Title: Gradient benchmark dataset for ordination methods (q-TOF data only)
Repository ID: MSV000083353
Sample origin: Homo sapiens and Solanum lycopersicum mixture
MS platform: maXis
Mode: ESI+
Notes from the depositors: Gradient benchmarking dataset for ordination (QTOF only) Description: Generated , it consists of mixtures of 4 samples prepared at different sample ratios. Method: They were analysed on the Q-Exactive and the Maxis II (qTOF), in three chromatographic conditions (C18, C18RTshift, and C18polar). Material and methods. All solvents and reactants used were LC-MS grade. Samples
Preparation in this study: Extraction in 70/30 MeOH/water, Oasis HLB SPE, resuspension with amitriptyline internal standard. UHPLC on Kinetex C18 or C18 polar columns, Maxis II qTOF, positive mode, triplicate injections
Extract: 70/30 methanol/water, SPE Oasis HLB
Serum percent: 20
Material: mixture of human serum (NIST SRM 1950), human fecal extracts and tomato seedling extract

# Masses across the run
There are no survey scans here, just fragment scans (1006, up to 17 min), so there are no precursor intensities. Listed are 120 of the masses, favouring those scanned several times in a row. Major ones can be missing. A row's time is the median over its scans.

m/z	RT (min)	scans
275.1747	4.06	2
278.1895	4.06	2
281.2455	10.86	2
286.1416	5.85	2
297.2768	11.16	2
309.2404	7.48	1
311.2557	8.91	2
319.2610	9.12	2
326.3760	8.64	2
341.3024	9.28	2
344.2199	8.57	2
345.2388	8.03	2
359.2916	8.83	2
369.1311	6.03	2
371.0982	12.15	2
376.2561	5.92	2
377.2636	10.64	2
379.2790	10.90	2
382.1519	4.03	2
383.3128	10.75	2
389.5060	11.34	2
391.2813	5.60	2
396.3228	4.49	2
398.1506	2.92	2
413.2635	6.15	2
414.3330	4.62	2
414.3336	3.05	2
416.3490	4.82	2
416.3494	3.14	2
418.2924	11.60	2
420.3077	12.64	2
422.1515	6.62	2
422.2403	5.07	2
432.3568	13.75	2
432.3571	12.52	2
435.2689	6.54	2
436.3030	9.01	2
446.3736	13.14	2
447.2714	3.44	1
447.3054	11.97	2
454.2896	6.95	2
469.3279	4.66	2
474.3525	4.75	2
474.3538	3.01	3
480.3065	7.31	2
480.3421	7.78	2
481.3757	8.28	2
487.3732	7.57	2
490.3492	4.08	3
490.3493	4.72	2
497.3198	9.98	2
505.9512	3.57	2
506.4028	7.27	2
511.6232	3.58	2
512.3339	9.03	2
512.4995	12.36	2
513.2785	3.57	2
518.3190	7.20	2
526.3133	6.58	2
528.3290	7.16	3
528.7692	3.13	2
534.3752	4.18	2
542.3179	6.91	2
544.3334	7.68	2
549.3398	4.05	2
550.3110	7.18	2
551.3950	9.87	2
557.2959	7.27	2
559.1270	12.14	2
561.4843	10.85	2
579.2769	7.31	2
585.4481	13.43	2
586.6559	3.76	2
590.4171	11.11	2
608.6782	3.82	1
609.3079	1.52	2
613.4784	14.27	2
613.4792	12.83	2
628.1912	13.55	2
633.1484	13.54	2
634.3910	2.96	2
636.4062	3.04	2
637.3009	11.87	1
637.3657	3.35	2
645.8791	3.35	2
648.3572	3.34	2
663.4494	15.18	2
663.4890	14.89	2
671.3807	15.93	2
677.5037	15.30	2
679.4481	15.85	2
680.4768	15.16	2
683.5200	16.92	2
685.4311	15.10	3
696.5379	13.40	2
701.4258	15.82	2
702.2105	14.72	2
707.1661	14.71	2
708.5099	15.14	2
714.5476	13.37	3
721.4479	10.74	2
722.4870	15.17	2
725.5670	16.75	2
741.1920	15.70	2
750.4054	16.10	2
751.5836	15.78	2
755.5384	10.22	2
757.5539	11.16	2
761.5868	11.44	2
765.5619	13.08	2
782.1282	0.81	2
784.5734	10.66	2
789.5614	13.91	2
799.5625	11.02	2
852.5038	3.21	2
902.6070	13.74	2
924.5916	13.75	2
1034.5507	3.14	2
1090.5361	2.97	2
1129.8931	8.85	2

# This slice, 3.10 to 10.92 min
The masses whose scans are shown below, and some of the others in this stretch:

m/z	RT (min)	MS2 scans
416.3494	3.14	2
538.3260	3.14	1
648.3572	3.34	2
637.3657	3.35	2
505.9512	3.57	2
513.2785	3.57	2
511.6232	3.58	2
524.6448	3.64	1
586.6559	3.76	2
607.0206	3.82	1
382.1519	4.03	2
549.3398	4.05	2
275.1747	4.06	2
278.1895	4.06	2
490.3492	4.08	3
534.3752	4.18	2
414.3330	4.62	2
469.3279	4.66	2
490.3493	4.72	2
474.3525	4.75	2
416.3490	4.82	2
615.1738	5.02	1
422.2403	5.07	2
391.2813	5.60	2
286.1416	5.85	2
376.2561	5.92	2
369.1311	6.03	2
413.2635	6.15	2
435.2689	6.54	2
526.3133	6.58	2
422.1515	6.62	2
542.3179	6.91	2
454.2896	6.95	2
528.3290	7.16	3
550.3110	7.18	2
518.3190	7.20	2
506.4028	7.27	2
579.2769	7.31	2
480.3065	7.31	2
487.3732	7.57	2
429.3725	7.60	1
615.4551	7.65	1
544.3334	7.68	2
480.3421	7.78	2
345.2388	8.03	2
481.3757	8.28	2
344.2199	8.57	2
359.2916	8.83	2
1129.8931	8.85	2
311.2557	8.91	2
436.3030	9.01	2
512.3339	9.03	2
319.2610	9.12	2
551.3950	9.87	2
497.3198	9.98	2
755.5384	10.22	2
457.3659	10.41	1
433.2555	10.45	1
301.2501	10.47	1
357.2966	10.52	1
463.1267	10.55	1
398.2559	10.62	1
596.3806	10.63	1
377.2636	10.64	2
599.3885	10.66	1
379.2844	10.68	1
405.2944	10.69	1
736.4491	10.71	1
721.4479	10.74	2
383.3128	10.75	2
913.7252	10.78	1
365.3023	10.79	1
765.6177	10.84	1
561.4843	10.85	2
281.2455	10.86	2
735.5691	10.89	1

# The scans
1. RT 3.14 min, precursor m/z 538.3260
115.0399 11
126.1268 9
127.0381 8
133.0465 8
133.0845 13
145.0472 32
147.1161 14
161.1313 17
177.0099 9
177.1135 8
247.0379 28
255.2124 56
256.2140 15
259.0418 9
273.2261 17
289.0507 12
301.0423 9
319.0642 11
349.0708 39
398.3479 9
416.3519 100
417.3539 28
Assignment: Small ions: 147.1161 C11H15+, 126.1268 C8H16N+.

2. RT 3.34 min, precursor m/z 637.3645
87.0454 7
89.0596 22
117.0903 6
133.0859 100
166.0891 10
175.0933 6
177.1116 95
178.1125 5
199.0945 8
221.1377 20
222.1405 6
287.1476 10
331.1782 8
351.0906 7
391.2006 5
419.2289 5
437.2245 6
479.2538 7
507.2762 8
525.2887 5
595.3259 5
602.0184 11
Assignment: Small ions: 133.0859 C6H13O3+, 117.0903 C6H13O2+, 89.0596 C4H9O2+. Possible markers: 133.0859 (polyethylene glycol unit), 89.0596 (polyethylene glycol unit).

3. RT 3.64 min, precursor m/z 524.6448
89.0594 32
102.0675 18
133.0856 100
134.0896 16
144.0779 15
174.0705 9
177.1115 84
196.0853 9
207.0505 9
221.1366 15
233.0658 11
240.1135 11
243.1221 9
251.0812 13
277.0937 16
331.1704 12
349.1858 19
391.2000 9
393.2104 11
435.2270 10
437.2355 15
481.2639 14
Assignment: Small ions: 133.0856 C6H13O3+, 89.0594 C4H9O2+. Possible markers: 133.0856 (polyethylene glycol unit), 89.0594 (polyethylene glycol unit).

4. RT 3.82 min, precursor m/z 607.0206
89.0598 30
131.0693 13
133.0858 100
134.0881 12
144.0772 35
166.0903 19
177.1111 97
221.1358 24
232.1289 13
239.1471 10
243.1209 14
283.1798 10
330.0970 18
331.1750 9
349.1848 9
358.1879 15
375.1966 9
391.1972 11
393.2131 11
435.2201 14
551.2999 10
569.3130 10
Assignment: Small ions: 133.0858 C6H13O3+, 89.0598 C4H9O2+. Possible markers: 133.0858 (polyethylene glycol unit), 89.0598 (polyethylene glycol unit).

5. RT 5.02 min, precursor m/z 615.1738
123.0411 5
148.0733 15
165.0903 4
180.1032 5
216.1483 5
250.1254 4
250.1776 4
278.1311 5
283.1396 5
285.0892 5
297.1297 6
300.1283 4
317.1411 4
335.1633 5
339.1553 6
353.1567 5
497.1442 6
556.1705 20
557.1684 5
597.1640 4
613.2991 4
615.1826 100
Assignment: Not annotated.

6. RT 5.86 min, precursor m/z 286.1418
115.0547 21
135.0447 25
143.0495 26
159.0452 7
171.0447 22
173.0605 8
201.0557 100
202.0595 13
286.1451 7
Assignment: Ion formula C17H20NO3+; adduct and structure open. This scan alone may not settle the call.

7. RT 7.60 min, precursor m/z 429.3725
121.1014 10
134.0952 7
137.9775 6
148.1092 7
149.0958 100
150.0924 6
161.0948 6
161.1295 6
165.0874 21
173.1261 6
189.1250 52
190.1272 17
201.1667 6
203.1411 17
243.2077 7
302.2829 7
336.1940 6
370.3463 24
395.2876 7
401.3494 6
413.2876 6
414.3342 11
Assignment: Small ions: 149.0958 C10H13O+, 121.1014 C9H13+.

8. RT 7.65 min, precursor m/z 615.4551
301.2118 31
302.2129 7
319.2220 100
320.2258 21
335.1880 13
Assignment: Ion formula C36H64NaO6+; adduct and structure open.

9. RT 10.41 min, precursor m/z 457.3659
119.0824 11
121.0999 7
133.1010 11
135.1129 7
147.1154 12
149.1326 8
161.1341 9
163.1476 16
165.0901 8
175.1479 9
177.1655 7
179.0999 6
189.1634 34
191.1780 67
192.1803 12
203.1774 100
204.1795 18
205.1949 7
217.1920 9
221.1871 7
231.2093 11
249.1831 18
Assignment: Ion formula C30H49O3+; adduct and structure open.

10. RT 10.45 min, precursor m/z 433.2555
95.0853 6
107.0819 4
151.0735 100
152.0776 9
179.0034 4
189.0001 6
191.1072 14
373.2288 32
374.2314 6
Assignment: Tentative composition C25H37O6+. This scan alone may not settle the call. Much of the strong signal is not assigned to this ion.

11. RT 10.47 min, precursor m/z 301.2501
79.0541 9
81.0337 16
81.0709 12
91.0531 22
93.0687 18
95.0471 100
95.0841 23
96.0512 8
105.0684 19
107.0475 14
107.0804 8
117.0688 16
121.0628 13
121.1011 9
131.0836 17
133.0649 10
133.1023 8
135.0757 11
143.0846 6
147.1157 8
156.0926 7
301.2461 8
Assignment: Ion formula C21H33O+; adduct and structure open. This ion alone may not settle the call. Much of the strong signal is not assigned to this ion.

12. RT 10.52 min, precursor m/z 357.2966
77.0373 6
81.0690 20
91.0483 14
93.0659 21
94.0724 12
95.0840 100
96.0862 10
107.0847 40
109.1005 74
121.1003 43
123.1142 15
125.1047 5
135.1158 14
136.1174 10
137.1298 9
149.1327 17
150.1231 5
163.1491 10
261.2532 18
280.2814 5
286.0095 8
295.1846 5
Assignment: Tentative composition C21H41O4+. This scan alone may not settle the call. Confidence 0.79.
Assigned peaks:
  m/z 149.1327 C11H17+
  m/z 135.1158 C10H15+
  m/z 121.1003 C9H13+
  m/z 109.1005 C8H13+
  m/z 107.0847 C8H11+
  m/z 81.0690 C6H9+

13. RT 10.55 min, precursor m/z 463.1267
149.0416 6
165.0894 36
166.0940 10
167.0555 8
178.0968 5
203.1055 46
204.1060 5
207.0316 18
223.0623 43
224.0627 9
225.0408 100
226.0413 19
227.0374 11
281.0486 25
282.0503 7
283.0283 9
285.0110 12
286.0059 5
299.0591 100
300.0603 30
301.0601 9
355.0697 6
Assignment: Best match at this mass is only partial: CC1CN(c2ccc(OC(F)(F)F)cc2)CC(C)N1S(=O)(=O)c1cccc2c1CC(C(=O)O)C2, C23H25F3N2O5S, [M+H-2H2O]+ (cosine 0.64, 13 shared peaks).

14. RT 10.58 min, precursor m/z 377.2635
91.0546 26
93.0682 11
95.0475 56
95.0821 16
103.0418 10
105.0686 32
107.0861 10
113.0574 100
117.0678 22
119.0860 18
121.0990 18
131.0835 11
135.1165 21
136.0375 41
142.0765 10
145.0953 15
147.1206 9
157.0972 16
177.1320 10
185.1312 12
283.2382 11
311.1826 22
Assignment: Tentative composition C21H38NaO4+. The call may need more than this one scan. Confidence 0.53.
Assigned peaks:
  m/z 185.1312 C14H17+
  m/z 142.0765 C11H10+•
  m/z 135.1165 C10H15+
  m/z 119.0860 C9H11+
  m/z 113.0574 C4H10NaO2+
  m/z 107.0861 C8H11+
  m/z 105.0686 C8H9+
  m/z 91.0546 C7H7+

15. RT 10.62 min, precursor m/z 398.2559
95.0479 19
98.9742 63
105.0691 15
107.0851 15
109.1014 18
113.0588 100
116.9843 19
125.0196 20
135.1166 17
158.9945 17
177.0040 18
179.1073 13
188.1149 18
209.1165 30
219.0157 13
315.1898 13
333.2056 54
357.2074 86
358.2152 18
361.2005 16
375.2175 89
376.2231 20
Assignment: Small ions: 135.1166 C10H15+, 109.1014 C8H13+, 107.0851 C8H11+, 105.0691 C8H9+.

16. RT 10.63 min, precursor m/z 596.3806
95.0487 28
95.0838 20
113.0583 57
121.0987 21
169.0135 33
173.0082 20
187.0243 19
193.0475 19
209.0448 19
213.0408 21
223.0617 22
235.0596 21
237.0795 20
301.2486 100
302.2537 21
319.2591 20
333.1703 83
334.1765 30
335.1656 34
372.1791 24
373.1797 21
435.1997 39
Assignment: Small ions: 173.0082 C6H5O6+, 95.0487 C6H7O+.

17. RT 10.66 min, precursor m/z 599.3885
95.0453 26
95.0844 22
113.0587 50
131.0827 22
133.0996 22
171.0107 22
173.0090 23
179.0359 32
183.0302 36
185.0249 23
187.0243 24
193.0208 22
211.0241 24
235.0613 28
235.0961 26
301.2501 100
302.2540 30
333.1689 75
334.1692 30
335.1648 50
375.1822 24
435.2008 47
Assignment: No confident match or formula.

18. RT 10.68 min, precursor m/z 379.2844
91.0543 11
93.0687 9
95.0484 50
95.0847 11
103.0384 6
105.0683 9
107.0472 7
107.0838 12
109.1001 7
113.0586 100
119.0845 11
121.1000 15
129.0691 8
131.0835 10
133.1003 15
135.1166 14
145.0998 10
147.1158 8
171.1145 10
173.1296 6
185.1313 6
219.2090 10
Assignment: Small ions: 135.1166 C10H15+, 133.1003 C10H13+, 129.0691 C10H9+, 103.0384 C4H7O3+, 95.0847 C7H11+, 91.0543 C7H7+.

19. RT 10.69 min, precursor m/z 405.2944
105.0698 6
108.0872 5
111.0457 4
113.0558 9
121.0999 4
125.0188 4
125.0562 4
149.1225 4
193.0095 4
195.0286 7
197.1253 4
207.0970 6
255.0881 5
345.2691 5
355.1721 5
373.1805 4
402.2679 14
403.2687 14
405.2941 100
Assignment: Tentative composition C23H42NaO4+. This ion alone may not settle the call.

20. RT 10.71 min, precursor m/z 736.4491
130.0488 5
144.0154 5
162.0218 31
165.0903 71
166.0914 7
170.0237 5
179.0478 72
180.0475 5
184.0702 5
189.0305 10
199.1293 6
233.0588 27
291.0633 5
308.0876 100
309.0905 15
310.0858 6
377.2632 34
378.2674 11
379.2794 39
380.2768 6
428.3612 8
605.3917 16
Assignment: Tentative composition C39H66N3O8S+. Confidence 0.60.
Assigned peaks:
  m/z 605.3917 C37H53N2O5+
  m/z 428.3612 C27H46N3O+
  m/z 379.2794 C18H39N2O6+
  m/z 377.2632 C18H37N2O6+
  m/z 308.0876 C13H14N3O6+
  m/z 184.0702 C7H10N3O3+
  m/z 180.0475 C9H10NOS+
  m/z 165.0903 C10H13O2+
  m/z 162.0218 C5H8NO3S+
  m/z 130.0488 C5H8NO3+

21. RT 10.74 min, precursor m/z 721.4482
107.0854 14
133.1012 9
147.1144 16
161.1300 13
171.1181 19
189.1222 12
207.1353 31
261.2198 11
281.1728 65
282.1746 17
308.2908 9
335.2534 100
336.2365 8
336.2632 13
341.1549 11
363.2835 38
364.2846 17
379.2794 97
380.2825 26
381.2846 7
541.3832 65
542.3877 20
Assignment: Small ions: 133.1012 C10H13+, 107.0854 C8H11+.

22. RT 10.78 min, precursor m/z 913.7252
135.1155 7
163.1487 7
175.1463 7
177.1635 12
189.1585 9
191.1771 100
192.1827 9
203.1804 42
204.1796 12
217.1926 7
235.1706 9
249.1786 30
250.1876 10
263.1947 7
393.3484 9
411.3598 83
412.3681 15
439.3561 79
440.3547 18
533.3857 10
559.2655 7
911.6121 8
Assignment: Tentative composition C60H97O6+. This ion alone may not settle the call.

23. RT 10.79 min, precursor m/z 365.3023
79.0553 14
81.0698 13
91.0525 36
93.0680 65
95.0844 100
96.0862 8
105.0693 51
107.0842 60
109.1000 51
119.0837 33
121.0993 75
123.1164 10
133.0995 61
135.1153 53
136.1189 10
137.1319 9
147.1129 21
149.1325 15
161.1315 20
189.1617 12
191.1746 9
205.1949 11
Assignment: Tentative composition C23H41O3+. This ion alone may not settle the call.

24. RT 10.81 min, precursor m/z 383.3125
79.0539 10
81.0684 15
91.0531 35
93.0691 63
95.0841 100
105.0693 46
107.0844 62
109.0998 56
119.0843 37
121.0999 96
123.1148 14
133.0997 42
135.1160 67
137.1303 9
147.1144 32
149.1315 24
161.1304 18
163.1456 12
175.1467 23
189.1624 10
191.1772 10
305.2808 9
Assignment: C23H43O4+; most likely C23H42O4 as [M+H]+. No structure assigned. This scan alone may not settle the call. Confidence 0.79.
Chance of each structure for C23H42O4 [M+H]+:
  [(E,2S)-2-hydroxy-4-oxohenicos-12-enyl] acetate, CCCCCCCCC=CCCCCCCCC(=O)CC(O)COC(C)=O, p=14%
  other, p=86%
Assigned peaks:
  m/z 189.1624 C14H21+
  m/z 175.1467 C13H19+
  m/z 149.1315 C11H17+
  m/z 135.1160 C10H15+
  m/z 121.0999 C9H13+
  m/z 119.0843 C9H11+
  m/z 107.0844 C8H11+
  m/z 105.0693 C8H9+
  m/z 93.0691 C7H9+
  m/z 91.0531 C7H7+
  m/z 79.0539 C6H7+

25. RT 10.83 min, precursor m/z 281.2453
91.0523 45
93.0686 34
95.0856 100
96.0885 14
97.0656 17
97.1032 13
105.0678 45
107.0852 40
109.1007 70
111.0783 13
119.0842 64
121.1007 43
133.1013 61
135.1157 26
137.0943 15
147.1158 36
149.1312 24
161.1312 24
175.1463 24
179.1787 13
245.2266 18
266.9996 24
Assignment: Ion formula C18H33O2+; adduct and structure open. This scan alone may not settle the call. Confidence 0.98.
Assigned peaks:
  m/z 245.2266 C18H29+ (2 H2O lost)
  m/z 179.1787 C13H23+
  m/z 149.1312 C11H17+
  m/z 147.1158 C11H15+
  m/z 135.1157 C10H15+
  m/z 133.1013 C10H13+
  m/z 121.1007 C9H13+
  m/z 109.1007 C8H13+
  m/z 107.0852 C8H11+
  m/z 95.0856 C7H11+

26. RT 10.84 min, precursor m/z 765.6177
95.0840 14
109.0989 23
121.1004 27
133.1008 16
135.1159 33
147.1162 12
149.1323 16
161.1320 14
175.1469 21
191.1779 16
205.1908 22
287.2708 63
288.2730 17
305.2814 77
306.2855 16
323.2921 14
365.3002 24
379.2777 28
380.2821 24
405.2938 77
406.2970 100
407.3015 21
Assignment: Small ions: 161.1320 C12H17+, 149.1323 C11H17+, 147.1162 C11H15+, 135.1159 C10H15+, 133.1008 C10H13+, 121.1004 C9H13+.

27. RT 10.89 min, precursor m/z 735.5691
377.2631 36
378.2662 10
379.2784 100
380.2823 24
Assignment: Ion formula C42H80NaO8+; adduct and structure open. This scan alone may not settle the call.

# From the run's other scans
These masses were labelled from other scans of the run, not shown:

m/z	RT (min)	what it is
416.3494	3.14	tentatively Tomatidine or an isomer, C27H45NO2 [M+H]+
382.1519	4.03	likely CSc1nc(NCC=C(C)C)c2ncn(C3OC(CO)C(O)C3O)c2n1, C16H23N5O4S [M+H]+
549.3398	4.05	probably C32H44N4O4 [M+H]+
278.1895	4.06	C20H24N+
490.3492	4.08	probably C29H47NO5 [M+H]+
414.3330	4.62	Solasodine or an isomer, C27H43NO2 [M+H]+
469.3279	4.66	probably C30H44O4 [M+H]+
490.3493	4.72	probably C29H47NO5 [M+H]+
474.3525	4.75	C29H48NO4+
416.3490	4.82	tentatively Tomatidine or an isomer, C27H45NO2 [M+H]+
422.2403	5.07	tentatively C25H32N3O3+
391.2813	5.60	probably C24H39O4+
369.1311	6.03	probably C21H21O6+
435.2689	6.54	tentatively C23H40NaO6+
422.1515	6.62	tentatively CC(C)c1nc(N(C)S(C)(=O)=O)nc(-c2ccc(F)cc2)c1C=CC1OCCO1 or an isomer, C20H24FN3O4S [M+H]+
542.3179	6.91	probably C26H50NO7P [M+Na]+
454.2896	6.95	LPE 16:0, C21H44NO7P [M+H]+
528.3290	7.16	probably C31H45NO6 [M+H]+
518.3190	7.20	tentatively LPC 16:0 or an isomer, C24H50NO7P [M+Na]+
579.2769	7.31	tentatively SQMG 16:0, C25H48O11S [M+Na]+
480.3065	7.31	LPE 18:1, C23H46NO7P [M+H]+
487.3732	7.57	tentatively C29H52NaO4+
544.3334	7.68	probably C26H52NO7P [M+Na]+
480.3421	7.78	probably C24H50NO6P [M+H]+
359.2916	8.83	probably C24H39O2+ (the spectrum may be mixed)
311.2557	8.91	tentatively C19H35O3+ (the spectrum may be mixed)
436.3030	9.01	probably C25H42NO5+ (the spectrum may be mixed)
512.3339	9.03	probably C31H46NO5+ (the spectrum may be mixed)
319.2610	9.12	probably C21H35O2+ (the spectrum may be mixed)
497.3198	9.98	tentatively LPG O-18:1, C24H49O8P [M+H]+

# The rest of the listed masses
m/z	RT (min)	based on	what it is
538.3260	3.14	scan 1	unknown
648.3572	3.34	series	probably an ethoxylated polymer, one of a series with steps of C2H4O
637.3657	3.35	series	probably an ethoxylated polymer, one of a series with steps of C2H4O
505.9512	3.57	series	probably an ethoxylated polymer, one of a series with steps of C2H4O
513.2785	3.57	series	probably an ethoxylated polymer, one of a series with steps of C2H4O
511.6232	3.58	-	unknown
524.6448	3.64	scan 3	unknown
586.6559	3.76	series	probably an ethoxylated polymer, one of a series with steps of C2H4O
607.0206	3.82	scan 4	unknown
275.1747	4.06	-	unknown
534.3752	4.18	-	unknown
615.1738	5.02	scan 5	unknown
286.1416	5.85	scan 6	probably C17H20NO3+
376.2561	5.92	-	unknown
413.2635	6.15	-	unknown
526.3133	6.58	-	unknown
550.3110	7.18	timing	probably [M+Na]+ of the molecule that gives 528.3290 (C31H45NO6)
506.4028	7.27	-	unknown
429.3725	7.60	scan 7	unknown
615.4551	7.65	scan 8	probably C36H64NaO6+
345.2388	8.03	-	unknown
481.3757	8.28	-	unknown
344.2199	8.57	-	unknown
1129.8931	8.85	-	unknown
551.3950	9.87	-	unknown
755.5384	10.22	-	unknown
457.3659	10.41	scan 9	probably C30H49O3+
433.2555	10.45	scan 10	tentatively C25H37O6+ (the spectrum may be mixed)
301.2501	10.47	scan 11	probably C21H33O+ (the spectrum may be mixed)
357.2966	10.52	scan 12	tentatively C21H41O4+
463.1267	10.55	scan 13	unknown
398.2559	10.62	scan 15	unknown
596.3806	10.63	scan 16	unknown
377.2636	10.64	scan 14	tentatively C21H38NaO4+
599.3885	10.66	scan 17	unknown
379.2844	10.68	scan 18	unknown
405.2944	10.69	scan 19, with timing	probably [M+Na]+ of the molecule that gives 383.3128 (C23H42O4)
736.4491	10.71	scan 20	tentatively C39H66N3O8S+
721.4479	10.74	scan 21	unknown
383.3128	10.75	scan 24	probably C23H42O4 [M+H]+
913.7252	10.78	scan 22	tentatively C60H97O6+
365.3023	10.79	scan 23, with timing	probably [M+H-H2O]+ of the molecule that gives 383.3128 (C23H42O4)
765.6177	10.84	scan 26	unknown
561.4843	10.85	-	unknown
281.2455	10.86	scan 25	probably C18H33O2+
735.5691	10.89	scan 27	probably C42H80NaO8+

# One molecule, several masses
- At 7.16 min, 2 masses probably come from one molecule, C31H45NO6: 528.3290 [M+H]+ and 550.3110 [M+Na]+.
- At 10.75 min, 3 masses probably come from one molecule, C23H42O4: 383.3128 [M+H]+, 405.2944 [M+Na]+ and 365.3023 [M+H-H2O]+.